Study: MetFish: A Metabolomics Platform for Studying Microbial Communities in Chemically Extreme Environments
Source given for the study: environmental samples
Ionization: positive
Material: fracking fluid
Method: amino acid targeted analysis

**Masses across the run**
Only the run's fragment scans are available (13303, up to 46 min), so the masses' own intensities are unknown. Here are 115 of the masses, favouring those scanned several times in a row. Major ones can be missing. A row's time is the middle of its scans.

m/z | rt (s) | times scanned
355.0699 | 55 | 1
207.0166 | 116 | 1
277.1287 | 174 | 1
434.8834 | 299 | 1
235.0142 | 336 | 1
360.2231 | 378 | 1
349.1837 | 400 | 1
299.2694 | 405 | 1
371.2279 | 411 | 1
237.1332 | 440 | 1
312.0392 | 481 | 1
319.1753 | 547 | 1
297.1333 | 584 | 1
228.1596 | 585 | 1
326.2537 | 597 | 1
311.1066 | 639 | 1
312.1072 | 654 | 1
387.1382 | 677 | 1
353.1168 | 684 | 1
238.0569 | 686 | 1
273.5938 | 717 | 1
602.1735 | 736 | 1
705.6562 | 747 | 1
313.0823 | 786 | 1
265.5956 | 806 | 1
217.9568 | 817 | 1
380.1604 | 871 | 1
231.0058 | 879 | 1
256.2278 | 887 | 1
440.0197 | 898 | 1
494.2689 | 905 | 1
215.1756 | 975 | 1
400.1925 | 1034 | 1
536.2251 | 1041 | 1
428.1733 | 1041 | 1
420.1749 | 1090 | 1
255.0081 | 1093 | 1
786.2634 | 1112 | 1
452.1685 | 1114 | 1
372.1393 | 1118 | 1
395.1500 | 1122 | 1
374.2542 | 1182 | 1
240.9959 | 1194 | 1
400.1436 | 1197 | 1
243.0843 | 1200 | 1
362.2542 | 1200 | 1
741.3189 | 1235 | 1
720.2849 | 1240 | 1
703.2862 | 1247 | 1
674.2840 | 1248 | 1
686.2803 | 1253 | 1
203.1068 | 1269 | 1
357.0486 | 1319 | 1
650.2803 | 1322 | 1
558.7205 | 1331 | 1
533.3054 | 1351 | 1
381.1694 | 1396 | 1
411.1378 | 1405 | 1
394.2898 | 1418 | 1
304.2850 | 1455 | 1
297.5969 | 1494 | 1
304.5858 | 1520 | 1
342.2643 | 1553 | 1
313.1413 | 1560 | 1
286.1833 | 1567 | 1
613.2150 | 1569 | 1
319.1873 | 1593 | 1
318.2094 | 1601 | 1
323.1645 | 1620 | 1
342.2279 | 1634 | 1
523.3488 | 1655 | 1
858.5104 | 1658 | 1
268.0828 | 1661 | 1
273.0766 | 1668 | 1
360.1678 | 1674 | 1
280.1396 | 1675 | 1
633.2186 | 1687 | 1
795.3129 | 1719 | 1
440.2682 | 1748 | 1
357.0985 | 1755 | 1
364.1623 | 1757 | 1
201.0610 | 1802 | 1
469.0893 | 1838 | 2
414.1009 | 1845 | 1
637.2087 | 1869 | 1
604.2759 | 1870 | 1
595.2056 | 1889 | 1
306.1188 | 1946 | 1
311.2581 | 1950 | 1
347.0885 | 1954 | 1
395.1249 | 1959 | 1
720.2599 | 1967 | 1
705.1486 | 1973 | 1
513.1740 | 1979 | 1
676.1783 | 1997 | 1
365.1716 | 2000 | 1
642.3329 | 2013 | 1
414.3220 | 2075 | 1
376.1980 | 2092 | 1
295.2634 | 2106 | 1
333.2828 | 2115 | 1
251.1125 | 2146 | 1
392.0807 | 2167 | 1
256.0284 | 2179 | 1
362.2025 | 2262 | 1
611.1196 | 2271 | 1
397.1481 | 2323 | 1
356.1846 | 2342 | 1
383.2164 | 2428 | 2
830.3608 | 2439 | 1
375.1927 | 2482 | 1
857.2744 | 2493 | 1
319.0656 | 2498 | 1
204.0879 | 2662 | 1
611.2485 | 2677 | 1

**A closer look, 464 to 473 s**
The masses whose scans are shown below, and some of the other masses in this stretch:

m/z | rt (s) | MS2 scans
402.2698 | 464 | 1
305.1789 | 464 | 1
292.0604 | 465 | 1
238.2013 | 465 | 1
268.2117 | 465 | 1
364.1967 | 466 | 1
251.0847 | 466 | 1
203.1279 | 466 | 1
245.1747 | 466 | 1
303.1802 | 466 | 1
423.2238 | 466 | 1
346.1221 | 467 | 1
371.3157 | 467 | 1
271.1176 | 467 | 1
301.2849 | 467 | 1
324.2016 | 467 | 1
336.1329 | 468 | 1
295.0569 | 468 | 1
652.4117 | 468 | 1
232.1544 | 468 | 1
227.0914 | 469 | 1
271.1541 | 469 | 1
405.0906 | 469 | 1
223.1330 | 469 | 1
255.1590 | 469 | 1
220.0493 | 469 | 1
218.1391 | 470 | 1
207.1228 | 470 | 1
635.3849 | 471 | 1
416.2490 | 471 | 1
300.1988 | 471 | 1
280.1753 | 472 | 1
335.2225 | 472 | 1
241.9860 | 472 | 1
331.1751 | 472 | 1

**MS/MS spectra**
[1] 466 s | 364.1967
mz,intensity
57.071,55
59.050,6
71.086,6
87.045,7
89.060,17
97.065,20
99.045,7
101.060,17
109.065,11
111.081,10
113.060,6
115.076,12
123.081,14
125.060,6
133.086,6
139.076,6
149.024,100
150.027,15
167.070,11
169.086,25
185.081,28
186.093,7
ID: Likely formula C16H26O8 ([M+NH4]+, ion C16H30NO8+). (p = 0.82).
Annotated peaks:
186.093 = C12H12NO+
185.081 = C9H13O4+
169.086 = C9H13O3+
167.070 = C9H11O3+
149.024 = C8H5O3+
139.076 = C8H11O2+
133.086 = C6H13O3+
125.060 = C7H9O2+
123.081 = C8H11O+
115.076 = C6H11O2+
113.060 = C6H9O2+
111.081 = C7H11O+
109.065 = C7H9O+
101.060 = C5H9O2+
99.045 = C5H7O2+
97.065 = C6H9O+
89.060 = C4H9O2+
87.045 = C4H7O2+
71.086 = C5H11+
59.050 = C3H7O+
57.071 = C4H9+

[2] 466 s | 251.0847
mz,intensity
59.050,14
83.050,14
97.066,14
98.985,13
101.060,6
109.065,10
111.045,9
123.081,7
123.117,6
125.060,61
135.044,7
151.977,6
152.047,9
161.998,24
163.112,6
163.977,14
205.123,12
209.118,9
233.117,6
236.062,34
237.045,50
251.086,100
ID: Low-mass fragments fit 125.060 C7H9O2+, 123.117 C9H15+, 123.081 C8H11O+, 111.045 C6H7O2+, 109.065 C7H9O+, 97.066 C6H9O+, 83.050 C5H7O+, 59.050 C3H7O+. No confident formula. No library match.

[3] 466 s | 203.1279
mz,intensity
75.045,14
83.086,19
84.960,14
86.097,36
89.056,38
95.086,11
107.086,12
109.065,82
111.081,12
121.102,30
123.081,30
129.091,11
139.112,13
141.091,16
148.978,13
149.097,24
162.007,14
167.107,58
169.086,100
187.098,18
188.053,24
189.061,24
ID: Neutral losses: 2 H2O to 167.107, 3 H2O to 149.097, CH2O2 + H2O to 139.112. Low-mass fragments fit 129.091 C7H13O2+, 111.081 C7H11O+, 95.086 C7H11+, 86.097 C5H12N+, 83.086 C6H11+, 75.045 C3H7O2+. Commonly read as 86.097 (leucine or isoleucine immonium), though other structures fit. No confident formula. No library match.

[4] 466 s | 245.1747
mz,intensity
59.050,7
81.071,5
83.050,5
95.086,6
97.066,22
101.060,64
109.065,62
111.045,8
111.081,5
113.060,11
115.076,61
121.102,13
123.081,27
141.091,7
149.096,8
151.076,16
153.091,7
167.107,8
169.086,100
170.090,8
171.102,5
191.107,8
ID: Likely formula C13H24O4 ([M+H]+, ion C13H25O4+). (p = 0.72).
Annotated peaks:
167.107 = C10H15O2+
149.096 = C10H13O+
141.091 = C8H13O2+
123.081 = C8H11O+
121.102 = C9H13+
115.076 = C6H11O2+
113.060 = C6H9O2+
111.081 = C7H11O+
111.045 = C6H7O2+
109.065 = C7H9O+
101.060 = C5H9O2+
97.066 = C6H9O+
95.086 = C7H11+
83.050 = C5H7O+
81.071 = C6H9+
59.050 = C3H7O+

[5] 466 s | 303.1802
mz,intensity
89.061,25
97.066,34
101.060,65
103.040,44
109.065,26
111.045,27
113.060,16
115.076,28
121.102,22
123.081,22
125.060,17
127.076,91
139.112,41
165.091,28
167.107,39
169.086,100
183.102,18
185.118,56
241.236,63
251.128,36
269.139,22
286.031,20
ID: Ranked ion formulas (unconfirmed): C15H27O6+ 0.74. Top candidate: [M+H]+ of C15H26O6. Under C15H27O6+: fragments: 269.139 C14H21O5+, 251.128 C14H19O4+, 185.118 C10H17O3+, 183.102 C10H15O3+, 169.086 C9H13O3+, 167.107 C10H15O2+, 165.091 C10H13O2+, 139.112 C9H15O+, 127.076 C7H11O2+, 125.060 C7H9O2+, 123.081 C8H11O+, 121.102 C9H13+, 115.076 C6H11O2+, 113.060 C6H9O2+, 111.045 C6H7O2+, 109.065 C7H9O+, 103.040 C4H7O3+, 101.060 C5H9O2+, 97.066 C6H9O+, 89.061 C4H9O2+. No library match.

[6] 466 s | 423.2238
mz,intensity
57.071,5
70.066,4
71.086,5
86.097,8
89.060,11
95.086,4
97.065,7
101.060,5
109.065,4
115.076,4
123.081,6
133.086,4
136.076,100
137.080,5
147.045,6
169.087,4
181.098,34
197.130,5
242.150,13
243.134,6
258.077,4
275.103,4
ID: Tentatively Tyr-Gln-Leu, CC(C)CC(NC(=O)C(CCC(N)=O)NC(=O)C(N)Cc1ccc(O)cc1)C(=O)O or a related isomer (C20H30N4O6, [M+H]+). (p = 0.52). Class: Carboxylic acids and derivatives.
Structure candidates for C20H30N4O6 [M+H]+, most likely first:
0.34 Tyr-Gln-Leu, CC(C)CC(NC(=O)C(CCC(N)=O)NC(=O)C(N)Cc1ccc(O)cc1)C(=O)O
0.11 Tyr-Gln-Ile, CCC(C)C(NC(=O)C(CCC(N)=O)NC(=O)C(N)Cc1ccc(O)cc1)C(=O)O
0.55 other
Annotated peaks:
242.150 = C11H20N3O3+
197.130 = C10H17N2O2+
181.098 = C9H13N2O2+
147.045 = C9H7O2+
136.076 = C8H10NO+
133.086 = C6H13O3+
123.081 = C8H11O+
115.076 = C6H11O2+
101.060 = C5H9O2+
97.065 = C6H9O+
95.086 = C7H11+
89.060 = C4H9O2+
86.097 = C5H12N+
71.086 = C5H11+
70.066 = C4H8N+
57.071 = C4H9+

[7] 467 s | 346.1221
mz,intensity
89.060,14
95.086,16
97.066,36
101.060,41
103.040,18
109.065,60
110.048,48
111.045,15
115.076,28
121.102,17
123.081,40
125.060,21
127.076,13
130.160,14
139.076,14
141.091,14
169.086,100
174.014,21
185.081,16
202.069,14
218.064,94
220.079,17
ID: Ranked ion formulas (unconfirmed): C17H20N3O3S+ 0.87. Top candidate: [M+H]+ of C17H19N3O3S. Under C17H20N3O3S+: peaks explained: 220.079 C12H14NOS+, 218.064 C12H12NOS+, 202.069 C12H12NS+, 169.086 C9H13O3+, 141.091 C8H13O2+, 139.076 C8H11O2+, 127.076 C7H11O2+, 125.060 C7H9O2+, 123.081 C8H11O+, 121.102 C9H13+, 115.076 C6H11O2+, 111.045 C6H7O2+, 109.065 C7H9O+, 103.040 C4H7O3+, 101.060 C5H9O2+, 97.066 C6H9O+, 95.086 C7H11+. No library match.

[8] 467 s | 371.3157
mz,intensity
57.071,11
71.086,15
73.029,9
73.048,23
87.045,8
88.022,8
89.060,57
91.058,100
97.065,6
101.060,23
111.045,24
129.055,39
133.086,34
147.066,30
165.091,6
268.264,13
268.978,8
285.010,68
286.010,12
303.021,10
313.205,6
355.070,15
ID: Composition C22H43O4+; not identified further. (p = 0.97). Class: Fatty Acyls.
Annotated peaks:
165.091 = C10H13O2+
147.066 = C6H11O4+
129.055 = C6H9O3+
111.045 = C6H7O2+
101.060 = C5H9O2+
97.065 = C6H9O+
87.045 = C4H7O2+
73.029 = C3H5O2+
71.086 = C5H11+
57.071 = C4H9+

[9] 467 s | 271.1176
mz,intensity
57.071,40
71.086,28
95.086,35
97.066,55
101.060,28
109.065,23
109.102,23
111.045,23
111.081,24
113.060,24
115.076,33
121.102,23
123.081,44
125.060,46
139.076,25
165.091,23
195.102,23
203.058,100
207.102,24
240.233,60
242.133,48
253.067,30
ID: Neutral losses: CH2O2 + H2O to 207.102, C5H8O4 to 139.076, C6H10O4 to 125.060, C6H8O6 to 95.086. Low-mass fragments fit 125.060 C7H9O2+, 123.081 C8H11O+, 121.102 C9H13+, 115.076 C6H11O2+, 113.060 C6H9O2+, 111.081 C7H11O+, 111.045 C6H7O2+, 109.102 C8H13+, 109.065 C7H9O+, 101.060 C5H9O2+, 97.066 C6H9O+, 95.086 C7H11+, 71.086 C5H11+, 57.071 C4H9+. No confident formula. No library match.

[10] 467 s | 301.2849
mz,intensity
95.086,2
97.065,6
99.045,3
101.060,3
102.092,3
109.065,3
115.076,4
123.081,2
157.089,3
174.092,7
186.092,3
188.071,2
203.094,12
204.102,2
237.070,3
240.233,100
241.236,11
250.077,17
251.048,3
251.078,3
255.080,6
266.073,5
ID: Likely formula C17H36N2O2 ([M+H]+, ion C17H37N2O2+). (p = 0.80).
Annotated peaks:
240.233 = C15H30NO+
97.065 = C6H9O+

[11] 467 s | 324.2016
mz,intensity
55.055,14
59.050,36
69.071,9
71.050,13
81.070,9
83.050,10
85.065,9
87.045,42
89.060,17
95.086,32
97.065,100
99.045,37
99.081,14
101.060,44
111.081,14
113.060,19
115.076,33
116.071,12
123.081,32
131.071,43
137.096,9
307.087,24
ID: Likely formula C14H26O7 ([M+NH4]+, ion C14H30NO7+). (p = 0.89).
Annotated peaks:
137.096 = C9H13O+
131.071 = C6H11O3+
123.081 = C8H11O+
115.076 = C6H11O2+
113.060 = C6H9O2+
111.081 = C7H11O+
101.060 = C5H9O2+
99.081 = C6H11O+
99.045 = C5H7O2+
97.065 = C6H9O+
95.086 = C7H11+
89.060 = C4H9O2+
87.045 = C4H7O2+
85.065 = C5H9O+
83.050 = C5H7O+
81.070 = C6H9+
71.050 = C4H7O+
69.071 = C5H9+
59.050 = C3H7O+
55.055 = C4H7+

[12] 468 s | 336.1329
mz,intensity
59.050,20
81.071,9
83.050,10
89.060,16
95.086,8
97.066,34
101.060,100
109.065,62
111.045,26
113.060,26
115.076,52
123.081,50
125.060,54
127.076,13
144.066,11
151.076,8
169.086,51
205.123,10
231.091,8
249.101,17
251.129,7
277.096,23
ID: Low-mass fragments fit 144.066 C6H10NO3+, 127.076 C7H11O2+, 125.060 C7H9O2+, 123.081 C8H11O+, 115.076 C6H11O2+, 113.060 C6H9O2+, 111.045 C6H7O2+, 109.065 C7H9O+, 101.060 C5H9O2+, 97.066 C6H9O+, 95.086 C7H11+, 89.060 C4H9O2+, 83.050 C5H7O+, 81.071 C6H9+, 59.050 C3H7O+. Commonly read as 89.060 (polyethylene glycol unit), though other structures fit. No confident formula. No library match.

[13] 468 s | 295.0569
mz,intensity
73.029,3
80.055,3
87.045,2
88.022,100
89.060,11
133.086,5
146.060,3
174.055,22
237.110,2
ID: Likely formula C13H14N2O2S2 ([M+H]+, ion C13H15N2O2S2+). (p = 0.91).
Annotated peaks:
174.055 = C10H8NO2+
88.022 = C3H6NS+

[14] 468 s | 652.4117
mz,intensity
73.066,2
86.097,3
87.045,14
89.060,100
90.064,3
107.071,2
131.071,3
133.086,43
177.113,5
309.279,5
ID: Level 3: C28H58O15 | [M+NH4]+ | HO-PEG14-OH or isomer | OCCOCCOCCOCCOCCOCCOCCOCCOCCOCCOCCOCCOCCOCCO.
Annotated peaks:
177.113 = C8H17O4+
133.086 = C6H13O3+
131.071 = C6H11O3+
89.060 = C4H9O2+
87.045 = C4H7O2+
73.066 = C4H9O+

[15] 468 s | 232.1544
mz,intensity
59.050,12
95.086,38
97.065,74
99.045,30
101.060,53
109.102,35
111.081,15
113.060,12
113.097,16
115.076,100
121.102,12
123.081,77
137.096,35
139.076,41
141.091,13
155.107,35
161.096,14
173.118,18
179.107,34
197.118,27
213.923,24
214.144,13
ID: Composition C11H22NO4+; not identified further. (p = 1.00).
Annotated peaks:
214.144 = C11H20NO3+
197.118 = C11H17O3+
179.107 = C11H15O2+
173.118 = C9H17O3+
161.096 = C11H13O+
155.107 = C9H15O2+
141.091 = C8H13O2+
139.076 = C8H11O2+
137.096 = C9H13O+
123.081 = C8H11O+
121.102 = C9H13+
115.076 = C6H11O2+
113.097 = C7H13O+
113.060 = C6H9O2+
111.081 = C7H11O+
109.102 = C8H13+
101.060 = C5H9O2+
99.045 = C5H7O2+
97.065 = C6H9O+
95.086 = C7H11+
59.050 = C3H7O+

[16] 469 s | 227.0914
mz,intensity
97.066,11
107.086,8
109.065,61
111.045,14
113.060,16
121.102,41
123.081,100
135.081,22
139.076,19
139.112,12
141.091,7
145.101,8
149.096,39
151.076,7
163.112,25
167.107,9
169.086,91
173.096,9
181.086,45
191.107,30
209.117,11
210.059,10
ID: Likely formula C11H14O5 ([M+H]+, ion C11H15O5+). (p = 0.91).
Annotated peaks:
181.086 = C10H13O3+
169.086 = C9H13O3+
151.076 = C9H11O2+
149.096 = C10H13O+
141.091 = C8H13O2+
139.112 = C9H15O+
139.076 = C8H11O2+
135.081 = C9H11O+
123.081 = C8H11O+
121.102 = C9H13+
113.060 = C6H9O2+
111.045 = C6H7O2+
109.065 = C7H9O+
107.086 = C8H11+
97.066 = C6H9O+

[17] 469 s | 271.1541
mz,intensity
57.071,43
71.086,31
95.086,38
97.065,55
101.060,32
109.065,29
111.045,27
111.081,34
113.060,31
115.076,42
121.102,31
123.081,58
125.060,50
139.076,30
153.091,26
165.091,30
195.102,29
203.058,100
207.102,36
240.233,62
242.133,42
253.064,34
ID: Ion formula probably C14H23O5+. A better scan would help confirm this. (p = 0.77).
Annotated peaks:
207.102 = C12H15O3+
195.102 = C11H15O3+
165.091 = C10H13O2+
153.091 = C9H13O2+
139.076 = C8H11O2+
125.060 = C7H9O2+
123.081 = C8H11O+
121.102 = C9H13+
115.076 = C6H11O2+
113.060 = C6H9O2+
111.081 = C7H11O+
111.045 = C6H7O2+
109.065 = C7H9O+
101.060 = C5H9O2+
97.065 = C6H9O+
95.086 = C7H11+
71.086 = C5H11+
57.071 = C4H9+

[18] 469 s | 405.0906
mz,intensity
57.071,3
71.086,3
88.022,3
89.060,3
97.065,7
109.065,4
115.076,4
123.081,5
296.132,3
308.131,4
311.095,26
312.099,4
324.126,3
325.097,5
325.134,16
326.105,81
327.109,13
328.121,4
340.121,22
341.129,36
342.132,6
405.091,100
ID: Neutral losses: SO3 to 325.134. Ranked ion formulas (unconfirmed): C22H17N2O4S+ 0.62. Top candidate: [M+H]+ of C22H16N2O4S. Under C22H17N2O4S+: peaks explained: 341.129 C22H17N2O2+, 325.134 C22H17N2O+, 325.097 C21H13N2O2+, 109.065 C7H9O+, 97.065 C6H9O+, 88.022 C3H6NS+. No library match.

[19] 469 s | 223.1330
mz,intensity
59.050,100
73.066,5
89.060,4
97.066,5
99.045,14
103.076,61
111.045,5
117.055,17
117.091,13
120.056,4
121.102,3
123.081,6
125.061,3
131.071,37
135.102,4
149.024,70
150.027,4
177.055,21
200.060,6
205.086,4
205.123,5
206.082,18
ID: Composition C13H19O3+; not identified further. (p = 0.97).
Annotated peaks:
205.123 = C13H17O2+
135.102 = C6H15O3+
131.071 = C6H11O3+
123.081 = C8H11O+
117.091 = C6H13O2+
117.055 = C5H9O3+
111.045 = C6H7O2+
103.076 = C5H11O2+
99.045 = C5H7O2+
97.066 = C6H9O+
73.066 = C4H9O+
59.050 = C3H7O+

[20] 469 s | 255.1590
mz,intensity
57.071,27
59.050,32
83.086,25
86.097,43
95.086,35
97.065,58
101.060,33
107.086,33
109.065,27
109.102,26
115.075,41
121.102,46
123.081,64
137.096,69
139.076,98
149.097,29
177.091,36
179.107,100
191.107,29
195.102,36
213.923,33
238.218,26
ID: Neutral losses: C6H10O4 to 109.102. Low-mass fragments fit 123.081 C8H11O+, 121.102 C9H13+, 109.102 C8H13+, 109.065 C7H9O+, 107.086 C8H11+, 101.060 C5H9O2+, 97.065 C6H9O+, 95.086 C7H11+, 86.097 C5H12N+, 83.086 C6H11+, 59.050 C3H7O+, 57.071 C4H9+. Commonly read as 86.097 (leucine or isoleucine immonium), though other structures fit. No confident formula. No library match.

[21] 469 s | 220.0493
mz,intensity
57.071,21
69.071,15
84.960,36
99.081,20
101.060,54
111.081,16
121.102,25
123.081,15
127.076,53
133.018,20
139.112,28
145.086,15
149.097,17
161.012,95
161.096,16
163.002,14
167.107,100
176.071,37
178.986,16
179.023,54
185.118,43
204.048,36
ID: Probably not a sample metabolite as such: calcium adduct ion, CaC6H14NO5+. (p = 0.51)

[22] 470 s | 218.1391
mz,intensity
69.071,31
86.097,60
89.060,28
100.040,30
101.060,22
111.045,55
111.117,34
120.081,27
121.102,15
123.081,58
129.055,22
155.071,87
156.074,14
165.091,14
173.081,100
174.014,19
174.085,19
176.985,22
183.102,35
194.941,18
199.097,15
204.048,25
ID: Composition C10H20NO4+; not identified further. (p = 1.00).
Annotated peaks:
183.102 = C10H15O3+
173.081 = C8H13O4+
165.091 = C10H13O2+
155.071 = C8H11O3+
129.055 = C6H9O3+
123.081 = C8H11O+
121.102 = C9H13+
111.117 = C8H15+
111.045 = C6H7O2+
101.060 = C5H9O2+
89.060 = C4H9O2+
69.071 = C5H9+

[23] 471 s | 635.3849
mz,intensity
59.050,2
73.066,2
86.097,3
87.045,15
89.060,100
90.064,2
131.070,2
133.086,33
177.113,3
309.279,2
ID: Appears at about the same time as scan 14, and together they fit one molecule, C28H58O15, as [M+NH4]+ there and [M+H]+ here. [M+H]+ of C28H58O15, probably HO-PEG14-OH, OCCOCCOCCOCCOCCOCCOCCOCCOCCOCCOCCOCCOCCOCCO. (p = 0.83). Class: Organooxygen compounds.
Structure candidates for C28H58O15 [M+H]+, most likely first:
0.83 HO-PEG14-OH, OCCOCCOCCOCCOCCOCCOCCOCCOCCOCCOCCOCCOCCOCCO
0.17 other
Annotated peaks:
133.086 = C6H13O3+ (piece *CCOCCOCCO)
89.060 = C4H9O2+ (piece *CCOCCO)
87.045 = C4H7O2+

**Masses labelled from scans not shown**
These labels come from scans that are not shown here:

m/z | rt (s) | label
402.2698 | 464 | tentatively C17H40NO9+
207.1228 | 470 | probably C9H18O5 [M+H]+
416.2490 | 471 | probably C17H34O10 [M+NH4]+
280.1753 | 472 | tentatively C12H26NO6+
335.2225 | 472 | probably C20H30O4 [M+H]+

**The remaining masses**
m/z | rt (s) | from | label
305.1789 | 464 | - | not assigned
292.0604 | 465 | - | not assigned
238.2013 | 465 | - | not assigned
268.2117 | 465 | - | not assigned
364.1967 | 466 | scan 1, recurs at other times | probably C16H26O8 [M+NH4]+ (perhaps background, or a peak's tail)
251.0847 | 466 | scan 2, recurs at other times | not assigned (perhaps background, or a peak's tail)
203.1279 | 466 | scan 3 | not assigned
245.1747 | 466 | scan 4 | probably C13H24O4 [M+H]+
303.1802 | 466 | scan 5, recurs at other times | not assigned (perhaps background, or a peak's tail)
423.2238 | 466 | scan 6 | tentatively Tyr-Gln-Leu or an isomer, C20H30N4O6 [M+H]+
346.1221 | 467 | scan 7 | not assigned
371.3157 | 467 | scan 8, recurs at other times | C22H43O4+ (perhaps background, or a peak's tail)
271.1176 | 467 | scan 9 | not assigned
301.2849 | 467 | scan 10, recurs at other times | probably C17H36N2O2 [M+H]+ (perhaps background, or a peak's tail)
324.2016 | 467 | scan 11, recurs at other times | probably C14H26O7 [M+NH4]+ (perhaps background, or a peak's tail)
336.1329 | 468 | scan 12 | not assigned
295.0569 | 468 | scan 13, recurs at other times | probably C13H14N2O2S2 [M+H]+ (perhaps background, or a peak's tail)
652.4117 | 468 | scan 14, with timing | probably [M+NH4]+ of the molecule that gives 635.3849 (likely HO-PEG14-OH), usually a lab contaminant
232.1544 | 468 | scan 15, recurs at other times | C11H22NO4+ (perhaps background, or a peak's tail)
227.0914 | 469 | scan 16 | probably C11H14O5 [M+H]+
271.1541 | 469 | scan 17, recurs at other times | tentatively C14H23O5+ (perhaps background, or a peak's tail)
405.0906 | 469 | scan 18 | not assigned
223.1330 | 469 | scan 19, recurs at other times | C13H19O3+ (perhaps background, or a peak's tail)
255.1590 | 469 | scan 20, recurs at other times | not assigned (perhaps background, or a peak's tail)
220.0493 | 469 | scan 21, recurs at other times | probably a calcium adduct ion (perhaps background, or a peak's tail)
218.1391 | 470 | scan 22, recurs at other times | C10H20NO4+ (perhaps background, or a peak's tail)
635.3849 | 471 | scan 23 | likely HO-PEG14-OH, C28H58O15 [M+H]+, usually a lab contaminant
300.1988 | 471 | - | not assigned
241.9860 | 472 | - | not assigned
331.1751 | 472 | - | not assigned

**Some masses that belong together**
- At 471 s, 2 masses probably come from one molecule, likely HO-PEG14-OH (C28H58O15), usually a lab contaminant: 635.3849 [M+H]+ and 652.4117 [M+NH4]+.